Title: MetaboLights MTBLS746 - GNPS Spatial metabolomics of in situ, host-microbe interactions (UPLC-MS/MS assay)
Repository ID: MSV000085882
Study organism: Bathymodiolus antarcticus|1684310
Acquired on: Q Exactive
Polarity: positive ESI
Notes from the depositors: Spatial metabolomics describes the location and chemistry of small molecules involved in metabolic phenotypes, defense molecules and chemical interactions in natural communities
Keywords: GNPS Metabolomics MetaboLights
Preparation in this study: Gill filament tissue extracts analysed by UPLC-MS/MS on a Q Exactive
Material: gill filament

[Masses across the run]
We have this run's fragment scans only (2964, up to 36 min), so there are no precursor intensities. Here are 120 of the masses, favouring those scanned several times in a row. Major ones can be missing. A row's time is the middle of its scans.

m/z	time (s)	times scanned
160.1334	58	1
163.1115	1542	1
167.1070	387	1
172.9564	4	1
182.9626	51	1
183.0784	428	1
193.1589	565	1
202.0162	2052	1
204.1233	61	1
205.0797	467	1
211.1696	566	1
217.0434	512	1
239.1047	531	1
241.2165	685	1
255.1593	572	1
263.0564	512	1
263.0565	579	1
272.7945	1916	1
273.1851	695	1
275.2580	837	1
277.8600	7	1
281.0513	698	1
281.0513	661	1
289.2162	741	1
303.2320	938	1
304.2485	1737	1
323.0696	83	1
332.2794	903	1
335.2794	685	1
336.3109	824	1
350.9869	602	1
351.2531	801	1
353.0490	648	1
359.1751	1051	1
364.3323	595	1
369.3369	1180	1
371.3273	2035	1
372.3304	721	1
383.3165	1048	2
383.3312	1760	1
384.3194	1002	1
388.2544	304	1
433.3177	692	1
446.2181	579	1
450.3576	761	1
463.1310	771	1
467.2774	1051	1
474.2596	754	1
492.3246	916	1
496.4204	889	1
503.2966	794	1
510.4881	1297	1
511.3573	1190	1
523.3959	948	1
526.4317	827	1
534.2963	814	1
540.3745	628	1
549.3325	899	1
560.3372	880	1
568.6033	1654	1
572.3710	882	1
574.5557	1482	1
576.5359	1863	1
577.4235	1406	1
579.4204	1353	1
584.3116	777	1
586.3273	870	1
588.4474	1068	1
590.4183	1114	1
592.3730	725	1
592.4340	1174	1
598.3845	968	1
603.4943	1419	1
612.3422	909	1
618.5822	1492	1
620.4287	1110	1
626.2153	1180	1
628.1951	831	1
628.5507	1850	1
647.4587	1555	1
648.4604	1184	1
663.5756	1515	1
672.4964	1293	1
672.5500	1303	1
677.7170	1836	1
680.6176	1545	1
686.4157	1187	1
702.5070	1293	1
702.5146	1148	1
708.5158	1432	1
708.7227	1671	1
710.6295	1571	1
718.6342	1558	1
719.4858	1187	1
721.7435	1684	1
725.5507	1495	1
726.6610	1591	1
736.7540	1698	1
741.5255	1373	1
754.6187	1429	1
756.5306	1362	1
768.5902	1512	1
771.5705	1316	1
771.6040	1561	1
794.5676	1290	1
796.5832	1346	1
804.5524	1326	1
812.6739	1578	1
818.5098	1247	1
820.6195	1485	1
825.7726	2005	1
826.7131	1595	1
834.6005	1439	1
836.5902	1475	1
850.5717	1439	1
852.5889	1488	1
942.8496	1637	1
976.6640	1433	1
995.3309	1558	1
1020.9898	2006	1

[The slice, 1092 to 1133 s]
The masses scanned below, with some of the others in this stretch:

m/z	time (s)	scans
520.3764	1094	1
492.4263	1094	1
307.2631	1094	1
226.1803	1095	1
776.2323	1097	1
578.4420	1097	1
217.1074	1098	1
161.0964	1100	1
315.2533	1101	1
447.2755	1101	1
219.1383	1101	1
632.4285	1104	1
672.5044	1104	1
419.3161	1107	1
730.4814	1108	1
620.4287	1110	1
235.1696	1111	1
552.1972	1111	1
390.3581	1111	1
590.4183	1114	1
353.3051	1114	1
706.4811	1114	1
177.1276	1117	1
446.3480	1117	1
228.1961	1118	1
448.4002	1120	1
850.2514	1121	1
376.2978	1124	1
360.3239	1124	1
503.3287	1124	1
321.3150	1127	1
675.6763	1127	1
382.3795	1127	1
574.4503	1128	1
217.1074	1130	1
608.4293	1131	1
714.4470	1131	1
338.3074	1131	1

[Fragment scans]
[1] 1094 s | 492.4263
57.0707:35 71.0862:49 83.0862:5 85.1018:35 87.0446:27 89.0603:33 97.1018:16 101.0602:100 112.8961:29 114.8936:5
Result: By mass alone: 101.0602 C5H9O2+, 97.1018 C7H13+, 89.0603 C4H9O2+, 87.0446 C4H7O2+, 85.1018 C6H13+, 83.0862 C6H11+, 71.0862 C5H11+.

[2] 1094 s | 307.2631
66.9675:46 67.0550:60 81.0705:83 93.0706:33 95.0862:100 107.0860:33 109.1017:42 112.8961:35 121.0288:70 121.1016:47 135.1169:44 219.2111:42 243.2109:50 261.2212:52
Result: Composition C20H35O2+; not identified further. (p = 1.00).
Peak assignments:
- 243.2109 C18H27+
- 219.2111 C16H27+
- 135.1169 C10H15+
- 121.1016 C9H13+
- 109.1017 C8H13+
- 107.0860 C8H11+
- 95.0862 C7H11+
- 93.0706 C7H9+
- 81.0705 C6H9+
- 67.0550 C5H7+

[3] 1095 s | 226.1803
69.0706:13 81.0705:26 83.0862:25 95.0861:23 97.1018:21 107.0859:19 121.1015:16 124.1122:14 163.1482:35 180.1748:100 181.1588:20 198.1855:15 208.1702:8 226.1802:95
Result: Composition C13H24NO2+; not identified further. (p = 1.00).
Peak assignments:
- 226.1802 C13H24NO2+ (precursor)
- 208.1702 C13H22NO+
- 198.1855 C12H24NO+
- 181.1588 C12H21O+
- 180.1748 C12H22N+
- 163.1482 C12H19+
- 124.1122 C8H14N+
- 121.1015 C9H13+
- 107.0859 C8H11+
- 97.1018 C7H13+
- 95.0861 C7H11+
- 83.0862 C6H11+
- 81.0705 C6H9+
- 69.0706 C5H9+

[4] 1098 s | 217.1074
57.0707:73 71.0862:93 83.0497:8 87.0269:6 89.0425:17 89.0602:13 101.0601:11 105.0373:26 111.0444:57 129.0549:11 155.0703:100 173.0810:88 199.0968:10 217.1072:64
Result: C10H17O5+; most likely C10H16O5 as [M+H]+. No structure assigned. (p = 0.71).
Peak assignments:
- 217.1072 C10H17O5+ (precursor)
- 199.0968 C10H15O4+
- 173.0810 C8H13O4+
- 155.0703 C8H11O3+
- 129.0549 C6H9O3+
- 111.0444 C6H7O2+
- 101.0601 C5H9O2+
- 89.0602 C4H9O2+
- 83.0497 C5H7O+
- 71.0862 C5H11+
- 57.0707 C4H9+

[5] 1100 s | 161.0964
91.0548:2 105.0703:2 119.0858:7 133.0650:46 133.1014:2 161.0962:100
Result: Composition C11H13O+; not identified further. (p = 1.00).
Peak assignments:
- 161.0962 C11H13O+ (precursor)
- 133.1014 C10H13+
- 133.0650 C9H9O+
- 119.0858 C9H11+
- 105.0703 C8H9+
- 91.0548 C7H7+

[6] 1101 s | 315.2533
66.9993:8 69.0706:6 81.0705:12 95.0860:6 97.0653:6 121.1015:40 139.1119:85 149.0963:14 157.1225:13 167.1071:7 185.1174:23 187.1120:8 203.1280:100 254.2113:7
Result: C18H34O4, seen as [M+H]+. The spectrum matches Dibutyl sebacate, CCCCOC(=O)CCCCCCCCC(=O)OCCCC (MSI level 2).
Peak assignments:
- 203.1280 C10H19O4+
- 185.1174 C10H17O3+
- 167.1071 C10H15O2+
- 157.1225 C9H17O2+
- 149.0963 C10H13O+
- 139.1119 C9H15O+
- 121.1015 C9H13+
- 97.0653 C6H9O+
- 95.0860 C7H11+
- 81.0705 C6H9+
- 69.0706 C5H9+

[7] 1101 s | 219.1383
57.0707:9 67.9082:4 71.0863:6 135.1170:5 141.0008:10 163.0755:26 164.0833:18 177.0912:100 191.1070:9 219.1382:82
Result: Composition C14H19O2+; not identified further. (p = 0.99).
Peak assignments:
- 219.1382 C14H19O2+ (precursor)
- 191.1070 C12H15O2+
- 177.0912 C11H13O2+
- 164.0833 C10H12O2+•
- 163.0755 C10H11O2+
- 135.1170 C10H15+
- 71.0863 C5H11+
- 57.0707 C4H9+

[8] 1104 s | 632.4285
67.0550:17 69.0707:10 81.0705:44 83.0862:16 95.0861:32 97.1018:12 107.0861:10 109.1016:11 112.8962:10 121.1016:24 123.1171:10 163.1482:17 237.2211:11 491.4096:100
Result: Lipid: PE 28:2 (C33H62NO8P, [M+H]+).
Peak assignments:
- 491.4096 C31H55O4+
- 163.1482 C12H19+
- 123.1171 C9H15+
- 121.1016 C9H13+
- 109.1016 C8H13+
- 107.0861 C8H11+
- 97.1018 C7H13+
- 95.0861 C7H11+
- 83.0862 C6H11+
- 81.0705 C6H9+
- 69.0707 C5H9+
- 67.0550 C5H7+

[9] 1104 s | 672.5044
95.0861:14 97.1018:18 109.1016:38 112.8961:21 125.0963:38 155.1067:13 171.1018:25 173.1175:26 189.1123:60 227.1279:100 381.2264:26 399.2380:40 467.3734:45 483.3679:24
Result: Best ion formula, uncertain: C37H70NO9+.
Peak assignments:
- 467.3734 C28H51O5+
- 399.2380 C21H35O7+
- 227.1279 C12H19O4+
- 189.1123 C9H17O4+
- 173.1175 C9H17O3+
- 171.1018 C9H15O3+
- 155.1067 C9H15O2+
- 125.0963 C8H13O+
- 109.1016 C8H13+
- 97.1018 C7H13+
- 95.0861 C7H11+

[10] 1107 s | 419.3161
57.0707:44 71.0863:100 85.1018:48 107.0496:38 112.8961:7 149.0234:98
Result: C26H43O4+; most likely C26H42O4 as [M+H]+. No structure assigned. (p = 0.95). Class: Benzene and substituted derivatives.
Peak assignments:
- 149.0234 C8H5O3+
- 107.0496 C7H7O+
- 85.1018 C6H13+
- 71.0863 C5H11+
- 57.0707 C4H9+

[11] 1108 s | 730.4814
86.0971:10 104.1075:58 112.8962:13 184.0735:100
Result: [M+H]+ of LPC 34:9, C42H68NO7P. (p = 0.94).
Peak assignments:
- 184.0735 C5H15NO4P+
- 104.1075 C5H14NO+
- 86.0971 C5H12N+

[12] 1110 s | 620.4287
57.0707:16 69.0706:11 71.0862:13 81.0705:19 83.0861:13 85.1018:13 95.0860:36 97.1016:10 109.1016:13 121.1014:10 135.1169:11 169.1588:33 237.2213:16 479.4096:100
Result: [M+H]+ of PE 27:1, C32H62NO8P (rule-based lipid annotation).
Peak assignments:
- 479.4096 C30H55O4+
- 237.2213 C16H29O+
- 169.1588 C11H21O+
- 135.1169 C10H15+
- 121.1014 C9H13+
- 109.1016 C8H13+
- 97.1016 C7H13+
- 95.0860 C7H11+
- 85.1018 C6H13+
- 83.0861 C6H11+
- 81.0705 C6H9+
- 71.0862 C5H11+
- 69.0706 C5H9+
- 57.0707 C4H9+

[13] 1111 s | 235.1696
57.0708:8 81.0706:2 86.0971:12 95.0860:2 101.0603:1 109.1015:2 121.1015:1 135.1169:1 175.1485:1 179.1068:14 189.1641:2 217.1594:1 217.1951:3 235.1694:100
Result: Precursor loses CH2O2 to 189.1641, C4H8 to 179.1068. By mass alone: 121.1015 C9H13+, 109.1015 C8H13+, 101.0603 C5H9O2+, 95.0860 C7H11+, 86.0971 C5H12N+, 81.0706 C6H9+.

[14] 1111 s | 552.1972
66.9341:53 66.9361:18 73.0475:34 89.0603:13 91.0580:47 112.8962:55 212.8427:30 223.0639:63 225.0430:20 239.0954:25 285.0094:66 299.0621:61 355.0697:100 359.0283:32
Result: Likely siloxane background ion. (p = 0.95)

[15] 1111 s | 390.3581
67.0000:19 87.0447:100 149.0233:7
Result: Best ion formula, uncertain: C22H48NO4+. (p = 0.65).
Peak assignments:
- 87.0447 C4H7O2+

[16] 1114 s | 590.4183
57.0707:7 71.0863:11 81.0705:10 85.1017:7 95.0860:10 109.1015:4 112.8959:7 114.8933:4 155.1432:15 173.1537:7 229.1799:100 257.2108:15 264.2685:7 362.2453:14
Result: Composition C31H61NO7P+; not identified further. (p = 0.96). Class: Glycerophospholipids.
Peak assignments:
- 229.1799 C13H25O3+
- 173.1537 C10H21O2+
- 155.1432 C10H19O+
- 109.1015 C8H13+
- 95.0860 C7H11+
- 85.1017 C6H13+
- 81.0705 C6H9+
- 71.0863 C5H11+
- 57.0707 C4H9+

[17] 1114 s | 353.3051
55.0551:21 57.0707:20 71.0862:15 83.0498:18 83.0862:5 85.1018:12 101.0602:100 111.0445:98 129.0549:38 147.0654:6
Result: Composition C22H41O3+; not identified further. (p = 0.97). Class: Fatty Acyls.
Peak assignments:
- 129.0549 C6H9O3+
- 111.0445 C6H7O2+
- 101.0602 C5H9O2+
- 85.1018 C6H13+
- 83.0862 C6H11+
- 83.0498 C5H7O+
- 71.0862 C5H11+
- 57.0707 C4H9+
- 55.0551 C4H7+

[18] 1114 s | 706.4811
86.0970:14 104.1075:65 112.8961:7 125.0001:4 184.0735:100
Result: [M+H]+ of PC O-32:7, C40H68NO7P (rule-based lipid annotation).
Peak assignments:
- 184.0735 C5H15NO4P+
- 125.0001 C2H6O4P+
- 104.1075 C5H14NO+
- 86.0970 C5H12N+

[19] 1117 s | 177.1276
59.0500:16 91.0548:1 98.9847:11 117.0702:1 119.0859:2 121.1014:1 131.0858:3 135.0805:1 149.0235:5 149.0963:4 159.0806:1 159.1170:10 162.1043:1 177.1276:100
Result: Composition C12H17O+; not identified further. (p = 0.98).
Peak assignments:
- 177.1276 C12H17O+ (precursor)
- 159.1170 C12H15+
- 149.0963 C10H13O+
- 135.0805 C9H11O+
- 131.0858 C10H11+
- 121.1014 C9H13+
- 119.0859 C9H11+
- 117.0702 C9H9+
- 91.0548 C7H7+
- 59.0500 C3H7O+

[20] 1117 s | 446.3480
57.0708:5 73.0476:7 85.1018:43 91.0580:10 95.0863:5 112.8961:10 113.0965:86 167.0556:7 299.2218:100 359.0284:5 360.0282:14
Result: [M+NH4]+, C24H44O6, CCCCCCC(=O)OCC(COC(=O)CCCCCC)OC(=O)CCCCCC, Triheptanoin [level 2]. (Lipids and lipid-like molecules > Glycerolipids).
Peak assignments:
- 299.2218 C17H31O4+
- 113.0965 C7H13O+
- 95.0863 C7H11+
- 85.1018 C6H13+
- 57.0708 C4H9+

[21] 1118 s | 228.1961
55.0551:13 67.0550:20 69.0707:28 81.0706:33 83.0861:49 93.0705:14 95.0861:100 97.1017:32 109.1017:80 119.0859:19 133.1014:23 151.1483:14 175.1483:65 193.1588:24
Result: Composition C13H26NO2+; not identified further. (p = 1.00). Class: Fatty Acyls.
Peak assignments:
- 193.1588 C13H21O+
- 175.1483 C13H19+
- 151.1483 C11H19+
- 133.1014 C10H13+
- 119.0859 C9H11+
- 109.1017 C8H13+
- 97.1017 C7H13+
- 95.0861 C7H11+
- 93.0705 C7H9+
- 83.0861 C6H11+
- 81.0706 C6H9+
- 69.0707 C5H9+
- 67.0550 C5H7+
- 55.0551 C4H7+

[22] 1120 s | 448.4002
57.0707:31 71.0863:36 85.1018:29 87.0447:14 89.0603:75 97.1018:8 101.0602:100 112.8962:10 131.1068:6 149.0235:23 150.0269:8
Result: Tentative formulas, best first: C25H54NO5+ 0.86. The first would be C25H50O5 as [M+NH4]+. Assuming C25H54NO5+: peaks explained: 131.1068 C7H15O2+, 101.0602 C5H9O2+, 97.1018 C7H13+, 87.0447 C4H7O2+, 85.1018 C6H13+, 71.0863 C5H11+, 57.0707 C4H9+.

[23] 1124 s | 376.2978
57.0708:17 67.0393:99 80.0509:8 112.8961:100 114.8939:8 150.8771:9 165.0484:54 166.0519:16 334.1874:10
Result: Best ion formula, uncertain: C22H43KNO+. This ion alone may not settle the call. Some main peaks are unassigned, so the spectrum may be mixed.

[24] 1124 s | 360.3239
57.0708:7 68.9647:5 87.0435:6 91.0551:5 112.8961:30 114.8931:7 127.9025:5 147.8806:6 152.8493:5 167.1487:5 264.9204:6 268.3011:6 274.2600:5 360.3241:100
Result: Composition C22H43NNaO+; not identified further. This ion alone may not settle the call.

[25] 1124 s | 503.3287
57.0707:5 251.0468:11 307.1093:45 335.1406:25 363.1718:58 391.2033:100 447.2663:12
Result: Composition C30H48O4P+; not identified further.

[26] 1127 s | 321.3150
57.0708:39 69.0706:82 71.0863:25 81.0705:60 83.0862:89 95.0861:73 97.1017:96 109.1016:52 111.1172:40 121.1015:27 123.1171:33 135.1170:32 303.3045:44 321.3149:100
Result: Composition C22H41O+; not identified further. Possibly formed in the source. (p = 1.00).
Peak assignments:
- 321.3149 C22H41O+ (precursor)
- 135.1170 C10H15+
- 123.1171 C9H15+
- 121.1015 C9H13+
- 111.1172 C8H15+
- 109.1016 C8H13+
- 97.1017 C7H13+
- 95.0861 C7H11+
- 83.0862 C6H11+
- 81.0705 C6H9+
- 71.0863 C5H11+
- 69.0706 C5H9+
- 57.0708 C4H9+

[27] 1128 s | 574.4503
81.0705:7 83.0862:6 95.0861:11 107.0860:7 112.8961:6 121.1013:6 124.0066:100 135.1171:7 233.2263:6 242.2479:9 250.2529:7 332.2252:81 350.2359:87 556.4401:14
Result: C32H64NO5S+; most likely C32H63NO5S as [M+H]+. No structure assigned.

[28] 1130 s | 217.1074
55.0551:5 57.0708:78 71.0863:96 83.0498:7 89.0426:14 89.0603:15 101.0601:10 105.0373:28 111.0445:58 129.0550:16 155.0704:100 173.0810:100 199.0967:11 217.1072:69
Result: Best ion formula, uncertain: C10H17O5+. (p = 0.77).
Peak assignments:
- 217.1072 C10H17O5+ (precursor)
- 199.0967 C10H15O4+
- 173.0810 C8H13O4+
- 155.0704 C8H11O3+
- 129.0550 C6H9O3+
- 111.0445 C6H7O2+
- 101.0601 C5H9O2+
- 89.0603 C4H9O2+
- 83.0498 C5H7O+
- 71.0863 C5H11+
- 57.0708 C4H9+
- 55.0551 C4H7+

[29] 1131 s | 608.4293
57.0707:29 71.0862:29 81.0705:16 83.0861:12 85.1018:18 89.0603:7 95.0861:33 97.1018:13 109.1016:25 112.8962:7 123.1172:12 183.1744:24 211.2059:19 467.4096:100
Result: Level 3: PE 26:0 | C31H62NO8P | [M+H]+.
Peak assignments:
- 467.4096 C29H55O4+
- 211.2059 C14H27O+
- 183.1744 C12H23O+
- 123.1172 C9H15+
- 109.1016 C8H13+
- 97.1018 C7H13+
- 95.0861 C7H11+
- 85.1018 C6H13+
- 83.0861 C6H11+
- 81.0705 C6H9+
- 71.0862 C5H11+
- 57.0707 C4H9+

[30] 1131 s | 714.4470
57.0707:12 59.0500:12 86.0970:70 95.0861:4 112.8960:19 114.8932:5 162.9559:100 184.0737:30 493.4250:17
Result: By mass alone: 86.0970 C5H12N+, 57.0707 C4H9+.

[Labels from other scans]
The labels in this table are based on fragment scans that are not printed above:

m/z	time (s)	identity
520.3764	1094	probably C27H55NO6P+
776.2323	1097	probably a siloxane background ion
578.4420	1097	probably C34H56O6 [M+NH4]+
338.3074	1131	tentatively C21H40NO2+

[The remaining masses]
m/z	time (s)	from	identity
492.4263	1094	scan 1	not assigned
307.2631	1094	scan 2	C20H35O2+
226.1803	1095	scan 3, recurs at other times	C13H24NO2+ (perhaps background, or a peak's tail)
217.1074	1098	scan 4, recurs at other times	probably C10H16O5 [M+H]+ (perhaps background, or a peak's tail)
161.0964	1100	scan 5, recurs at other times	C11H13O+ (perhaps background, or a peak's tail)
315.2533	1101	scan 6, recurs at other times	putatively Dibutyl sebacate, C18H34O4 [M+H]+, usually a lab contaminant (perhaps background, or a peak's tail)
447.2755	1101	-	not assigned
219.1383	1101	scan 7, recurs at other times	C14H19O2+ (perhaps background, or a peak's tail)
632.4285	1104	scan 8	PE 28:2, C33H62NO8P [M+H]+
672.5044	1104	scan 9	tentatively C37H70NO9+
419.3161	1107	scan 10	probably C26H42O4 [M+H]+
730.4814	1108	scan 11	LPC 34:9, C42H68NO7P [M+H]+
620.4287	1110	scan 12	PE 27:1, C32H62NO8P [M+H]+
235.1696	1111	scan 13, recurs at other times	not assigned (perhaps background, or a peak's tail)
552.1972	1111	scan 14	probably a siloxane background ion
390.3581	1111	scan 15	tentatively C22H48NO4+
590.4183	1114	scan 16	C31H61NO7P+
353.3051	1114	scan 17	C22H41O3+
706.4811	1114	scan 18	PC O-32:7, C40H68NO7P [M+H]+
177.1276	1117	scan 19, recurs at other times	C12H17O+ (perhaps background, or a peak's tail)
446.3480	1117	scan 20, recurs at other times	putatively Triheptanoin, C24H44O6 [M+NH4]+, often an added standard (perhaps background, or a peak's tail)
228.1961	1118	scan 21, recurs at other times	C13H26NO2+ (perhaps background, or a peak's tail)
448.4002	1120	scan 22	not assigned
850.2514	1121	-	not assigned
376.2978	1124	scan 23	tentatively C22H43KNO+ (the spectrum may be mixed)
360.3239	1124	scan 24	probably C22H43NNaO+
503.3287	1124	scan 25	probably C30H48O4P+
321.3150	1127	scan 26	C22H41O+
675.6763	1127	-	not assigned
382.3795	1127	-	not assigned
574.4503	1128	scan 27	probably C32H63NO5S [M+H]+
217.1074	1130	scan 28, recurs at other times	tentatively C10H17O5+ (perhaps background, or a peak's tail)
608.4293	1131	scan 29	PE 26:0, C31H62NO8P [M+H]+
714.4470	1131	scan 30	not assigned